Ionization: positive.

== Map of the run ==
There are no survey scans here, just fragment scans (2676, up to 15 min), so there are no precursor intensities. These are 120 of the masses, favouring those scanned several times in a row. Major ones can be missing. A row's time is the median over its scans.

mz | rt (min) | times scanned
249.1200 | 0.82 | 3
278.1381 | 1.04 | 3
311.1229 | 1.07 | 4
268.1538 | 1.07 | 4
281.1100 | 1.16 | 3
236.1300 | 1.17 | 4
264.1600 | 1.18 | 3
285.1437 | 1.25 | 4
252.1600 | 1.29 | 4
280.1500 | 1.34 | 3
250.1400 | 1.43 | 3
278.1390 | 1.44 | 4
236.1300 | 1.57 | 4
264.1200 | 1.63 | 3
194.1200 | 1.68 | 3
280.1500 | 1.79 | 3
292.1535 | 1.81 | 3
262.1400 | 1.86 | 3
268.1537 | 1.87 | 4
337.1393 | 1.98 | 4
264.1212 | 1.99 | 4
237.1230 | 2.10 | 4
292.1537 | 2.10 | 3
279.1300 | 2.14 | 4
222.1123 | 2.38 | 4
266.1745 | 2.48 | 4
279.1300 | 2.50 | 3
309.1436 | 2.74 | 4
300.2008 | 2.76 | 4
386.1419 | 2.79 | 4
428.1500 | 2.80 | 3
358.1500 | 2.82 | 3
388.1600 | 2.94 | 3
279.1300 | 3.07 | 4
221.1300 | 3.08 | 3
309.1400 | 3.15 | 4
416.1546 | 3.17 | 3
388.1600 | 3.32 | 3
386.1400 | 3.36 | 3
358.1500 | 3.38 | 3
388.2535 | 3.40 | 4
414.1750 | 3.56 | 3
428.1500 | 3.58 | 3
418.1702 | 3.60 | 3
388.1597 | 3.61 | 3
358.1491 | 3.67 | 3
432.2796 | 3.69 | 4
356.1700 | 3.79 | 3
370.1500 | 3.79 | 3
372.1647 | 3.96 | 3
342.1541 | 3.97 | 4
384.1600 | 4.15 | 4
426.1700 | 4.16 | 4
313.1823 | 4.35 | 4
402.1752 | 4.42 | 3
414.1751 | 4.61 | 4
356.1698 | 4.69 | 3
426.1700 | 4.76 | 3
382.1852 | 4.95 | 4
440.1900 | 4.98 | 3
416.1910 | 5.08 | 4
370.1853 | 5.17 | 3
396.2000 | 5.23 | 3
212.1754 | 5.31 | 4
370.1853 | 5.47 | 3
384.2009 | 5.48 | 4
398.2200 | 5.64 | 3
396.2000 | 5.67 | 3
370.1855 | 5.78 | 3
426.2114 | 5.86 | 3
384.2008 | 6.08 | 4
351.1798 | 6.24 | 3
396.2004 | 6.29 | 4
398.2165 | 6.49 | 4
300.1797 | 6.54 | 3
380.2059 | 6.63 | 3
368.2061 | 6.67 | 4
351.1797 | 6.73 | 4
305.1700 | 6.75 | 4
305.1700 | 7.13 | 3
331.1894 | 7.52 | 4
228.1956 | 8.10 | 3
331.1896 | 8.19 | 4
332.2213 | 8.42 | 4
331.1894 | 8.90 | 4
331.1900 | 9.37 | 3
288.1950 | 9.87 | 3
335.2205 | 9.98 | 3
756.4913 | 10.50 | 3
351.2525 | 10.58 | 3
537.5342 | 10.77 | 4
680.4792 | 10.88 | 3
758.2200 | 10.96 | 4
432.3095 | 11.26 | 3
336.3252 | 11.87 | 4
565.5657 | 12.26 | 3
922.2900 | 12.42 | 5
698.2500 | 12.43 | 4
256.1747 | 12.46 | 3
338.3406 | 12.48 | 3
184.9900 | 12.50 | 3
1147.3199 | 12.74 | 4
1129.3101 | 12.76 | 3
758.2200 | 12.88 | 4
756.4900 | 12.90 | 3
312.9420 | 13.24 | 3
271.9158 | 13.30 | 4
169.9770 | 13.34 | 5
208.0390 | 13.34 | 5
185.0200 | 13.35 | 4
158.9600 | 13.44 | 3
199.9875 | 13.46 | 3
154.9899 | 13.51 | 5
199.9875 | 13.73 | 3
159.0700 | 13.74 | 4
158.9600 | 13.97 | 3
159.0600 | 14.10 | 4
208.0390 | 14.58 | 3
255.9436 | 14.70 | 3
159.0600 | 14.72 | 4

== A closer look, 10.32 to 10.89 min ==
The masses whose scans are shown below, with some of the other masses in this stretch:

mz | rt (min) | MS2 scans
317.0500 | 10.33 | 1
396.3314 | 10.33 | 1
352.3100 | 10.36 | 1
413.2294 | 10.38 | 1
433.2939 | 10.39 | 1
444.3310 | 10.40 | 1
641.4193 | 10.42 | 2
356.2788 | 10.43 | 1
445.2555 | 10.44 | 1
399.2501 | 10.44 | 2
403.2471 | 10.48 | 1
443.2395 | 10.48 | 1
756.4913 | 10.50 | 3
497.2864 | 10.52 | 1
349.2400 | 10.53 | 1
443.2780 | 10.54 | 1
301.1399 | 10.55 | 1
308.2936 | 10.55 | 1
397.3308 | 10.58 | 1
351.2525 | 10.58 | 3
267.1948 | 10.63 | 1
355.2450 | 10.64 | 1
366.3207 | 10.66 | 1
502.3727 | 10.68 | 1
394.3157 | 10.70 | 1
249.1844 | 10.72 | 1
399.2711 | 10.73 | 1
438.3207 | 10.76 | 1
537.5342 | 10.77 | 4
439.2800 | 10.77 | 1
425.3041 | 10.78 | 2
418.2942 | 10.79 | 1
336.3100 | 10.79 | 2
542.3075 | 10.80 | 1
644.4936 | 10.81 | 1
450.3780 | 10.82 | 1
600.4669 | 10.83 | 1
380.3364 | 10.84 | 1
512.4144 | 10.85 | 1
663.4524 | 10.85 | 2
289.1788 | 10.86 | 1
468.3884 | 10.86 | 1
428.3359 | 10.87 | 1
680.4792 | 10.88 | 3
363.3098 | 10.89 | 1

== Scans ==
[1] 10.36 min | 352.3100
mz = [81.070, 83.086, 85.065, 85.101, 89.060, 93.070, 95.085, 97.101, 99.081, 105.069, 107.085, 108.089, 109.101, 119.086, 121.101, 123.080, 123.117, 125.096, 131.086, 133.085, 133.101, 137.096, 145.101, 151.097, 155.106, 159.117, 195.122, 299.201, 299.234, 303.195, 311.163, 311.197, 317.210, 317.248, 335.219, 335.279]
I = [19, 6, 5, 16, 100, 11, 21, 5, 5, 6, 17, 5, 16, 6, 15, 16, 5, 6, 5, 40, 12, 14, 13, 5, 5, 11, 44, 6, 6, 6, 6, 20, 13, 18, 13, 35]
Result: Small ions: 137.096 C9H13O+, 131.086 C10H11+, 125.096 C8H13O+, 123.117 C9H15+, 123.080 C8H11O+, 119.086 C9H11+, 109.101 C8H13+, 107.085 C8H11+, 105.069 C8H9+, 95.085 C7H11+, 93.070 C7H9+, 89.060 C4H9O2+, 85.101 C6H13+, 85.065 C5H9O+, 83.086 C6H11+, 81.070 C6H9+. No formula scored well. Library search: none.

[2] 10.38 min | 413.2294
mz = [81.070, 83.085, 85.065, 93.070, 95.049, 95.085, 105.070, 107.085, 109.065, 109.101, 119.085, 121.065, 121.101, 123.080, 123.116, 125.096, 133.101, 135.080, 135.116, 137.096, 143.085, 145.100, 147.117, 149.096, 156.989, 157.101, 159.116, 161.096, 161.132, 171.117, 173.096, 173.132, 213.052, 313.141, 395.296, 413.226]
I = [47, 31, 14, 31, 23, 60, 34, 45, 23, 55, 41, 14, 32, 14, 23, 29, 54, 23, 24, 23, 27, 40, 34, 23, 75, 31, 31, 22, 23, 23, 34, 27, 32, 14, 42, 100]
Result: Small ions: 173.132 C13H17+, 171.117 C13H15+, 161.132 C12H17+, 159.116 C12H15+, 157.101 C12H13+, 149.096 C10H13O+, 147.117 C11H15+, 143.085 C11H11+, 137.096 C9H13O+, 135.116 C10H15+, 135.080 C9H11O+, 125.096 C8H13O+, 123.116 C9H15+, 123.080 C8H11O+, 121.065 C8H9O+, 119.085 C9H11+, 109.101 C8H13+, 109.065 C7H9O+, 107.085 C8H11+, 105.070 C8H9+, 95.085 C7H11+, 95.049 C6H7O+, 93.070 C7H9+, 85.065 C5H9O+, 83.085 C6H11+, 81.070 C6H9+. Candidate ion formulas, none certain: C18H38O8P+ 0.23. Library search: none.

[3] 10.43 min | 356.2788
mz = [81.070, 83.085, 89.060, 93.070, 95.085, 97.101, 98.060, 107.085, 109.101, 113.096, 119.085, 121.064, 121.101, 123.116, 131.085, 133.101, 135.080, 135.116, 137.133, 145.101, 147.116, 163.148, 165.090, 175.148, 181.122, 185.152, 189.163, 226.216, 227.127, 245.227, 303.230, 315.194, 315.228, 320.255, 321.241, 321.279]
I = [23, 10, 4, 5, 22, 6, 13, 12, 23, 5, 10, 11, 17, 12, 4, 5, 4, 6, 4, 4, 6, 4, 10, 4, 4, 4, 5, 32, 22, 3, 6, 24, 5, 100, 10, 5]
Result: Composition C20H38NO4+; not identified further. (p = 0.96).
Peak assignments: 81.070 C6H9+ | 83.085 C6H11+ | 93.070 C7H9+ | 95.085 C7H11+ | 97.101 C7H13+ | 98.060 C5H8NO+ | 107.085 C8H11+ | 109.101 C8H13+ | 113.096 C7H13O+ | 119.085 C9H11+ | 121.064 C8H9O+ | 123.116 C9H15+ | 131.085 C10H11+ | 135.116 C10H15+ | 147.116 C11H15+ | 163.148 C12H19+ | 165.090 C10H13O2+ | 189.163 C14H21+ | 226.216 C14H28NO+ | 227.127 C12H19O4+ | 321.241 C20H33O3+ (H2O + NH3 lost)

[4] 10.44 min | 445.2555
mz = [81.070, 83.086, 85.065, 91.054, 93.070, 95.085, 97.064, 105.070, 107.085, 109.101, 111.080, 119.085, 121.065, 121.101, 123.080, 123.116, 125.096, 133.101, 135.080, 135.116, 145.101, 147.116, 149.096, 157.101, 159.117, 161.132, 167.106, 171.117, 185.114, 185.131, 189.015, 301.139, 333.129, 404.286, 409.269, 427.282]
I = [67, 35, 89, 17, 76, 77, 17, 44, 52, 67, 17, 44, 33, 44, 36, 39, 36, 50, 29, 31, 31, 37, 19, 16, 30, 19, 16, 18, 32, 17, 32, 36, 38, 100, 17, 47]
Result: Small ions: 161.132 C12H17+, 159.117 C12H15+, 157.101 C12H13+, 149.096 C10H13O+, 147.116 C11H15+, 135.116 C10H15+, 135.080 C9H11O+, 125.096 C8H13O+, 123.116 C9H15+, 123.080 C8H11O+, 121.065 C8H9O+, 119.085 C9H11+, 111.080 C7H11O+, 109.101 C8H13+, 107.085 C8H11+, 105.070 C8H9+, 97.064 C6H9O+, 95.085 C7H11+, 93.070 C7H9+, 91.054 C7H7+, 85.065 C5H9O+, 83.086 C6H11+, 81.070 C6H9+. No formula scored well. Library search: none.

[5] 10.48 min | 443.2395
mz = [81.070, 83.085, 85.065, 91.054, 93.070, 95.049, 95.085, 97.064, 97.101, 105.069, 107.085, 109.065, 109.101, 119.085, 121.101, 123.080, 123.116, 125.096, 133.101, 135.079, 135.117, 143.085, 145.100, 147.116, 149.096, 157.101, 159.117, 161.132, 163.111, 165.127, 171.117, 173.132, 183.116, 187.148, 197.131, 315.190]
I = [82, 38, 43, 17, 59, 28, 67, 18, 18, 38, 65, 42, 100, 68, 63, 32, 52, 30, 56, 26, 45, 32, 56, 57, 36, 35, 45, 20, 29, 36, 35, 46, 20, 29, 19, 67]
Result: Candidate ion formulas, none certain: C19H40O9P+ 0.63. If right, neutral C19H39O9P, [M+H]+. Under C19H40O9P+: fragments: 197.131 C15H17+, 187.148 C14H19+, 183.116 C14H15+, 173.132 C13H17+, 171.117 C13H15+, 165.127 C11H17O+, 163.111 C11H15O+, 161.132 C12H17+, 159.117 C12H15+, 157.101 C12H13+, 149.096 C10H13O+, 147.116 C11H15+, 143.085 C11H11+, 135.117 C10H15+, 135.079 C9H11O+, 125.096 C8H13O+, 123.116 C9H15+, 123.080 C8H11O+, 119.085 C9H11+, 109.101 C8H13+, 109.065 C7H9O+, 107.085 C8H11+, 105.069 C8H9+, 97.101 C7H13+, 97.064 C6H9O+, 95.085 C7H11+, 95.049 C6H7O+, 93.070 C7H9+, 91.054 C7H7+, 85.065 C5H9O+, 83.085 C6H11+, 81.070 C6H9+. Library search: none.

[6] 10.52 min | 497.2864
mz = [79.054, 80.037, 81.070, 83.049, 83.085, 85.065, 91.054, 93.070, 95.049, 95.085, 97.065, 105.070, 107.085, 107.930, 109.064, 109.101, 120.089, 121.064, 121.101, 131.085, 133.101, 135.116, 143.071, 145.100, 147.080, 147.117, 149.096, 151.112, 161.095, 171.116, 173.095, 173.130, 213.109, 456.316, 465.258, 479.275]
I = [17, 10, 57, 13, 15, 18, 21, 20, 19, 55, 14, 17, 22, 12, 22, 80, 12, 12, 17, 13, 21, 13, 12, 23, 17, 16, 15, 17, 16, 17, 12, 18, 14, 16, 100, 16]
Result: Likely formula C28H42O6 ([M+Na]+, ion C28H42NaO6+). (p = 0.92).
Peak assignments: 79.054 C6H7+ | 81.070 C6H9+ | 83.049 C5H7O+ | 83.085 C6H11+ | 85.065 C5H9O+ | 91.054 C7H7+ | 93.070 C7H9+ | 95.049 C6H7O+ | 95.085 C7H11+ | 97.065 C6H9O+ | 105.070 C8H9+ | 107.085 C8H11+ | 109.064 C7H9O+ | 109.101 C8H13+ | 121.064 C8H9O+ | 131.085 C10H11+ | 135.116 C10H15+ | 143.071 C7H11O3+ | 147.080 C10H11O+ | 147.117 C11H15+ | 149.096 C10H13O+ | 151.112 C10H15O+ | 161.095 C11H13O+ | 171.116 C13H15+ | 173.095 C12H13O+ | 213.109 C9H18NaO4+ | 479.275 C28H40NaO5+ (H2O lost)

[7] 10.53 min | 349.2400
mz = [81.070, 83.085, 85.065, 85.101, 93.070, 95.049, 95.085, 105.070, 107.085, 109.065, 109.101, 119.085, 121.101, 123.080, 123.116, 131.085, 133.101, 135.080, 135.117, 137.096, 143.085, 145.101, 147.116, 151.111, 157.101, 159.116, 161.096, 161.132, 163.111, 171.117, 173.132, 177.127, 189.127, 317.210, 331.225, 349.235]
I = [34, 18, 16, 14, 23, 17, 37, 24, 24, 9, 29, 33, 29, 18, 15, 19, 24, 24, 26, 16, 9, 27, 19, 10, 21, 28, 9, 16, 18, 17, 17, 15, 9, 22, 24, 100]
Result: Candidate ion formulas, none certain: C18H37O4S+ 0.84. If right, neutral C18H36O4S, [M+H]+. Under C18H37O4S+: assigned ions: 189.127 C13H17O+, 177.127 C12H17O+, 173.132 C13H17+, 171.117 C13H15+, 163.111 C11H15O+, 161.132 C12H17+, 161.096 C11H13O+, 159.116 C12H15+, 157.101 C12H13+, 151.111 C10H15O+, 147.116 C11H15+, 143.085 C11H11+, 137.096 C9H13O+, 135.117 C10H15+, 135.080 C9H11O+, 131.085 C10H11+, 123.116 C9H15+, 123.080 C8H11O+, 119.085 C9H11+, 109.101 C8H13+, 109.065 C7H9O+, 107.085 C8H11+, 105.070 C8H9+, 95.085 C7H11+, 95.049 C6H7O+, 93.070 C7H9+, 85.101 C6H13+, 85.065 C5H9O+, 83.085 C6H11+, 81.070 C6H9+. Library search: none.

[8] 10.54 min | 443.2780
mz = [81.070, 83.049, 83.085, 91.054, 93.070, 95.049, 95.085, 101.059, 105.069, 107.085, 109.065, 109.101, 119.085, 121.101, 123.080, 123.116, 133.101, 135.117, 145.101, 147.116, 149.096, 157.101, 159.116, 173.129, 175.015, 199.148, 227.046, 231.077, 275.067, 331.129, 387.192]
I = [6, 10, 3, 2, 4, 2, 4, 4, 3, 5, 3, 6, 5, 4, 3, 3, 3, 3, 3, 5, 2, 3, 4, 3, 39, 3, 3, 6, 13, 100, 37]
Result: Ion formula probably C27H39O5+. Much of the strong signal is not assigned to this ion.

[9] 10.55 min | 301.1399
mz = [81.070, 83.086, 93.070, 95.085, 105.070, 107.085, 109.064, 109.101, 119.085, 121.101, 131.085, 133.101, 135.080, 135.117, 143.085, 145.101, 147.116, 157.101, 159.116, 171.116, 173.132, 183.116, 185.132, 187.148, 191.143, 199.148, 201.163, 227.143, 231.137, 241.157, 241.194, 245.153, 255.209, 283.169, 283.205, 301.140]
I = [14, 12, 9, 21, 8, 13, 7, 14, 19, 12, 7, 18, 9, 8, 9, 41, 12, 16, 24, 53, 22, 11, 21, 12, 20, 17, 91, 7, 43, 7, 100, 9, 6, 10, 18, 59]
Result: Likely formula C16H22O4 ([M+Na]+, ion C16H22NaO4+). A better scan would help confirm this. (p = 0.82).
Peak assignments: 81.070 C6H9+ | 83.086 C6H11+ | 93.070 C7H9+ | 95.085 C7H11+ | 105.070 C8H9+ | 107.085 C8H11+ | 109.064 C7H9O+ | 109.101 C8H13+ | 119.085 C9H11+ | 131.085 C10H11+ | 135.080 C9H11O+ | 135.117 C10H15+ | 143.085 C11H11+ | 147.116 C11H15+ | 157.101 C12H13+ | 159.116 C12H15+ | 171.116 C13H15+ | 173.132 C13H17+ | 183.116 C14H15+ | 185.132 C14H17+ | 187.148 C14H19+ | 191.143 C13H19O+ | 199.148 C15H19+ | 227.143 C16H19O+ | 231.137 C15H19O2+ (CH3NaO2 lost) | 301.140 C16H22NaO4+ precursor

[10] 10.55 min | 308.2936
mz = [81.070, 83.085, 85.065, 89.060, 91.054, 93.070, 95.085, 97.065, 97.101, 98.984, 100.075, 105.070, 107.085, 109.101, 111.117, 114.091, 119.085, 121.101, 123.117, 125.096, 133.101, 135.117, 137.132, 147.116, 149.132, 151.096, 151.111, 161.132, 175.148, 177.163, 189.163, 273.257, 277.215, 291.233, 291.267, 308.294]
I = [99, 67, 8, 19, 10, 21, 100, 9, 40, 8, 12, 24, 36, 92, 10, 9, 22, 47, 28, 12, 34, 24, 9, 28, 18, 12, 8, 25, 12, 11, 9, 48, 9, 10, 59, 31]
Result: Likely formula C20H37NO ([M+H]+, ion C20H38NO+). (p = 0.88).
Peak assignments: 81.070 C6H9+ | 83.085 C6H11+ | 85.065 C5H9O+ | 91.054 C7H7+ | 93.070 C7H9+ | 95.085 C7H11+ | 97.065 C6H9O+ | 97.101 C7H13+ | 100.075 C5H10NO+ | 105.070 C8H9+ | 107.085 C8H11+ | 109.101 C8H13+ | 111.117 C8H15+ | 114.091 C6H12NO+ | 119.085 C9H11+ | 123.117 C9H15+ | 125.096 C8H13O+ | 135.117 C10H15+ | 137.132 C10H17+ | 147.116 C11H15+ | 149.132 C11H17+ | 151.111 C10H15O+ | 161.132 C12H17+ | 177.163 C13H21+ | 273.257 C20H33+ (H2O + NH3 lost) | 291.267 C20H35O+ (NH3 lost) | 308.294 C20H38NO+ precursor

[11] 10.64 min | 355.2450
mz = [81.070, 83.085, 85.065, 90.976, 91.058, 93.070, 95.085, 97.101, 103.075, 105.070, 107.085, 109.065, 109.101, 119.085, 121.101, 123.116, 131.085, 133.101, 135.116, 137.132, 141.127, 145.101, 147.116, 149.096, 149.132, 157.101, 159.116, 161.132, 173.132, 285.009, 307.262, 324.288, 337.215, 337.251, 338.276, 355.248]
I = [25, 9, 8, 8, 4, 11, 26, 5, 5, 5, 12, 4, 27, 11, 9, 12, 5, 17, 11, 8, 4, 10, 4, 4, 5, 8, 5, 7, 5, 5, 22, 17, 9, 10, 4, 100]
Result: Small ions: 173.132 C13H17+, 161.132 C12H17+, 159.116 C12H15+, 157.101 C12H13+, 149.132 C11H17+, 149.096 C10H13O+, 147.116 C11H15+, 141.127 C9H17O+, 137.132 C10H17+, 135.116 C10H15+, 131.085 C10H11+, 123.116 C9H15+, 119.085 C9H11+, 109.101 C8H13+, 109.065 C7H9O+, 107.085 C8H11+, 105.070 C8H9+, 103.075 C5H11O2+, 97.101 C7H13+, 95.085 C7H11+, 93.070 C7H9+, 85.065 C5H9O+, 83.085 C6H11+, 81.070 C6H9+. No formula scored well. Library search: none.

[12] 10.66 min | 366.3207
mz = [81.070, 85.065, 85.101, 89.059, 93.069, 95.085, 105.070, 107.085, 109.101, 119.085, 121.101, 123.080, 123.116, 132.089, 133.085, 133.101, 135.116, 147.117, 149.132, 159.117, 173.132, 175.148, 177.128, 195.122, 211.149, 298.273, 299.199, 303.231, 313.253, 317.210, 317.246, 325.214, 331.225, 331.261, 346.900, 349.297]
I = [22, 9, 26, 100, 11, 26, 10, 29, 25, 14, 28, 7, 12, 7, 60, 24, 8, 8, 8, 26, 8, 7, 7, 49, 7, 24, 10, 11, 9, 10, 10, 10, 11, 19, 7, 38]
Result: Ion formula probably C19H44NO5+. (p = 0.59).
Peak assignments: 81.070 C6H9+ | 85.065 C5H9O+ | 85.101 C6H13+ | 93.069 C7H9+ | 95.085 C7H11+ | 105.070 C8H9+ | 107.085 C8H11+ | 109.101 C8H13+ | 119.085 C9H11+ | 123.080 C8H11O+ | 123.116 C9H15+ | 135.116 C10H15+ | 147.117 C11H15+ | 149.132 C11H17+ | 159.117 C12H15+ | 173.132 C13H17+ | 175.148 C13H19+ | 195.122 C8H19O5+ | 298.273 C18H36NO2+

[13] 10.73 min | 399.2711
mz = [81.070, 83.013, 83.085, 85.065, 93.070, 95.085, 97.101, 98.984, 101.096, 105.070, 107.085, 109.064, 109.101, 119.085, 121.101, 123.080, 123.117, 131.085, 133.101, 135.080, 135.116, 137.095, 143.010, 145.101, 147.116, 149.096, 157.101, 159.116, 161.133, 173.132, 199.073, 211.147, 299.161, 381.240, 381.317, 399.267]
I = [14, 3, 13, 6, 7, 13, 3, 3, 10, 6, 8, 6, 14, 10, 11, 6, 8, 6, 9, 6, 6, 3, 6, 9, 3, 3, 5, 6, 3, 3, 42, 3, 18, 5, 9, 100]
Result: Small ions: 173.132 C13H17+, 161.133 C12H17+, 159.116 C12H15+, 157.101 C12H13+, 149.096 C10H13O+, 147.116 C11H15+, 137.095 C9H13O+, 135.116 C10H15+, 135.080 C9H11O+, 131.085 C10H11+, 123.117 C9H15+, 123.080 C8H11O+, 119.085 C9H11+, 109.101 C8H13+, 109.064 C7H9O+, 107.085 C8H11+, 105.070 C8H9+, 101.096 C6H13O+, 97.101 C7H13+, 95.085 C7H11+, 93.070 C7H9+, 85.065 C5H9O+, 83.085 C6H11+, 83.013 C4H3O2+, 81.070 C6H9+. No formula scored well. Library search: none.

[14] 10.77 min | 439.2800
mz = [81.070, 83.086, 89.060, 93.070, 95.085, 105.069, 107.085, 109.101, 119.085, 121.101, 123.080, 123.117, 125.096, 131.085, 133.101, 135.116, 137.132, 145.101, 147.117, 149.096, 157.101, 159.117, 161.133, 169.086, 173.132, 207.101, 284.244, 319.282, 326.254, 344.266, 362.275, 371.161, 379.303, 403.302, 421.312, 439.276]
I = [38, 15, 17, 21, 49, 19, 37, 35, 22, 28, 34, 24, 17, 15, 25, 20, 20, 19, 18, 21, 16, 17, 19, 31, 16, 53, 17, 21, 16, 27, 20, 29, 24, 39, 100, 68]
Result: Small ions: 173.132 C13H17+, 169.086 C9H13O3+, 161.133 C12H17+, 159.117 C12H15+, 157.101 C12H13+, 149.096 C10H13O+, 147.117 C11H15+, 137.132 C10H17+, 135.116 C10H15+, 131.085 C10H11+, 125.096 C8H13O+, 123.117 C9H15+, 123.080 C8H11O+, 119.085 C9H11+, 109.101 C8H13+, 107.085 C8H11+, 105.069 C8H9+, 95.085 C7H11+, 93.070 C7H9+, 89.060 C4H9O2+, 83.086 C6H11+, 81.070 C6H9+. No formula scored well. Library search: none.

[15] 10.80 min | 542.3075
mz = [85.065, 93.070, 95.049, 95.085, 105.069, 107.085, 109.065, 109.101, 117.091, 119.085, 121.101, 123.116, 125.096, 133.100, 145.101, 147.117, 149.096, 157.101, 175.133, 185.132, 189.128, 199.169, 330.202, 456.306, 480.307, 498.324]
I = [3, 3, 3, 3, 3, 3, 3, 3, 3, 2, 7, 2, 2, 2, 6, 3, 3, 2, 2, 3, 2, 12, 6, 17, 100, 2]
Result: Ion formula probably C29H45NNaO7+. (p = 0.62).
Peak assignments: 199.169 C12H23O2+ | 456.306 C26H43NNaO4+ (C3H2O3 lost) | 480.307 C28H43NNaO4+ (CH2O3 lost)

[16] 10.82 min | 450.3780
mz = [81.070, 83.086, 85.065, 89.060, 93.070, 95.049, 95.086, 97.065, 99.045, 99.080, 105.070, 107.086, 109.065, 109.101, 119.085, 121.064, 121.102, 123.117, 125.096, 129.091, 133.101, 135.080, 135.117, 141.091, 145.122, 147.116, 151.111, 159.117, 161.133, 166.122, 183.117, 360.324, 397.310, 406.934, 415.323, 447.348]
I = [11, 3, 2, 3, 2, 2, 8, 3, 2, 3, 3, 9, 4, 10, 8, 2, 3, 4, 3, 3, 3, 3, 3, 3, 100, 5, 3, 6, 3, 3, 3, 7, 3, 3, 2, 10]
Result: Ion formula probably C24H52NO6+. Another ion of the same compound would help confirm this. (p = 0.64).
Peak assignments: 81.070 C6H9+ | 95.086 C7H11+ | 107.086 C8H11+ | 109.101 C8H13+ | 119.085 C9H11+ | 145.122 C8H17O2+ | 147.116 C11H15+ | 159.117 C12H15+ | 360.324 C24H42NO+

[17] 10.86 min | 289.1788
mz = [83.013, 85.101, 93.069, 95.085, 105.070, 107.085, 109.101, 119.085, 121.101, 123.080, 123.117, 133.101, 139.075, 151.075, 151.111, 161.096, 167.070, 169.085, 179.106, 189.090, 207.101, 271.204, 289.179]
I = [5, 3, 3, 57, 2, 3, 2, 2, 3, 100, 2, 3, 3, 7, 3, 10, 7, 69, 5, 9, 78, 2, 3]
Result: Ion formula probably C18H25O3+. (p = 0.65).
Peak assignments: 83.013 C4H3O2+ | 95.085 C7H11+ | 123.080 C8H11O+ | 151.075 C9H11O2+ | 161.096 C11H13O+ | 167.070 C9H11O3+ | 169.085 C9H13O3+ | 179.106 C11H15O2+ | 189.090 C12H13O2+ | 207.101 C12H15O3+ (C6H10 lost) | 289.179 C18H25O3+ precursor

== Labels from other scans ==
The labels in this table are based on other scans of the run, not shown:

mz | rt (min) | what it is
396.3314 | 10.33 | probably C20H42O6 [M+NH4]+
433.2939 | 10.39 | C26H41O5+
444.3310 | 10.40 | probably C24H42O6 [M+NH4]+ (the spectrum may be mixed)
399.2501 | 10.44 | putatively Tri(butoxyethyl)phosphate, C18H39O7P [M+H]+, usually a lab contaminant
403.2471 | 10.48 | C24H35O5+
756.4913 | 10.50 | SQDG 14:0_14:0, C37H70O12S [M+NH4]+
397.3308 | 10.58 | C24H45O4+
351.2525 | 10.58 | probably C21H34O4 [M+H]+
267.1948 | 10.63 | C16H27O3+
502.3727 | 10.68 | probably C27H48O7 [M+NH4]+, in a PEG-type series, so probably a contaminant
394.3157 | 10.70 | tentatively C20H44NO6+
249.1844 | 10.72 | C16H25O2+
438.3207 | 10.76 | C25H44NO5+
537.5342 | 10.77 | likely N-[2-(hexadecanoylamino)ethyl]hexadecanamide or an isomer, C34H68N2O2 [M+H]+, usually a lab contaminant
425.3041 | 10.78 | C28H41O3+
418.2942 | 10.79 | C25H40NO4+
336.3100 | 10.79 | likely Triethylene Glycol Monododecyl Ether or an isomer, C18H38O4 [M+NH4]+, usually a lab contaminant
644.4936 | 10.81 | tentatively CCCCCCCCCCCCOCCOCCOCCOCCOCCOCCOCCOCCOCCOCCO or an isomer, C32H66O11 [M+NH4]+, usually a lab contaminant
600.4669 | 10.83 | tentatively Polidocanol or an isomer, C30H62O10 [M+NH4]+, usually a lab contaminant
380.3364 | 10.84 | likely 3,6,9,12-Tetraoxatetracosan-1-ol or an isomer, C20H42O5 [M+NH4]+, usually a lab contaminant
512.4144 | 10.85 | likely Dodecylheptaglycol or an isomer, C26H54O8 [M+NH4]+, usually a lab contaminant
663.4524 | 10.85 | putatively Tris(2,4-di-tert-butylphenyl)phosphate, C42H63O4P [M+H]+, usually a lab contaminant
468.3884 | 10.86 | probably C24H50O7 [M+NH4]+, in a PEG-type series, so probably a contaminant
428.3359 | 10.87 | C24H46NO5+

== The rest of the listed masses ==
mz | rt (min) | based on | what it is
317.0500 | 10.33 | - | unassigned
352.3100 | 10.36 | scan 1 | unassigned
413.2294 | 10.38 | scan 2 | unassigned
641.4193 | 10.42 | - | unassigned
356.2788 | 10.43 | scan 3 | C20H38NO4+
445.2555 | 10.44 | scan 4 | unassigned
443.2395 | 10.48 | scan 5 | unassigned
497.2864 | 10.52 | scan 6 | probably C28H42O6 [M+Na]+
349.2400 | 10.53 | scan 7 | unassigned
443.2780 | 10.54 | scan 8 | tentatively C27H39O5+ (the spectrum may be mixed)
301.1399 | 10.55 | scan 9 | probably C16H22O4 [M+Na]+
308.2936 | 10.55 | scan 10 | probably C20H37NO [M+H]+
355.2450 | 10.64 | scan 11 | unassigned
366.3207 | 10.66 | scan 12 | tentatively C19H44NO5+
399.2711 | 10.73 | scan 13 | unassigned
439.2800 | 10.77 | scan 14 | unassigned
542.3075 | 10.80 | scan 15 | tentatively C29H45NNaO7+
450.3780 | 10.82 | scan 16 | tentatively C24H52NO6+
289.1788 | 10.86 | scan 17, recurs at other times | tentatively C18H25O3+ (perhaps background, or a peak's tail)
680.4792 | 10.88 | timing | probably [M+NH4]+ of the molecule that gives 663.4524 (putatively Tris(2,4-di-tert-butylphenyl)phosphate), usually a lab contaminant
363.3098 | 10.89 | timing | probably [M+H]+ of the molecule that gives 380.3364 (likely 3,6,9,12-Tetraoxatetracosan-1-ol or an isomer), usually a lab contaminant

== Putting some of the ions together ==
- At 10.84 min, 2 masses probably come from one molecule, likely 3,6,9,12-Tetraoxatetracosan-1-ol or an isomer (C20H42O5), usually a lab contaminant: 380.3364 [M+NH4]+ and 363.3098 [M+H]+.
- At 10.85 min, 2 masses probably come from one molecule, putatively Tris(2,4-di-tert-butylphenyl)phosphate (C42H63O4P), usually a lab contaminant: 663.4524 [M+H]+ and 680.4792 [M+NH4]+.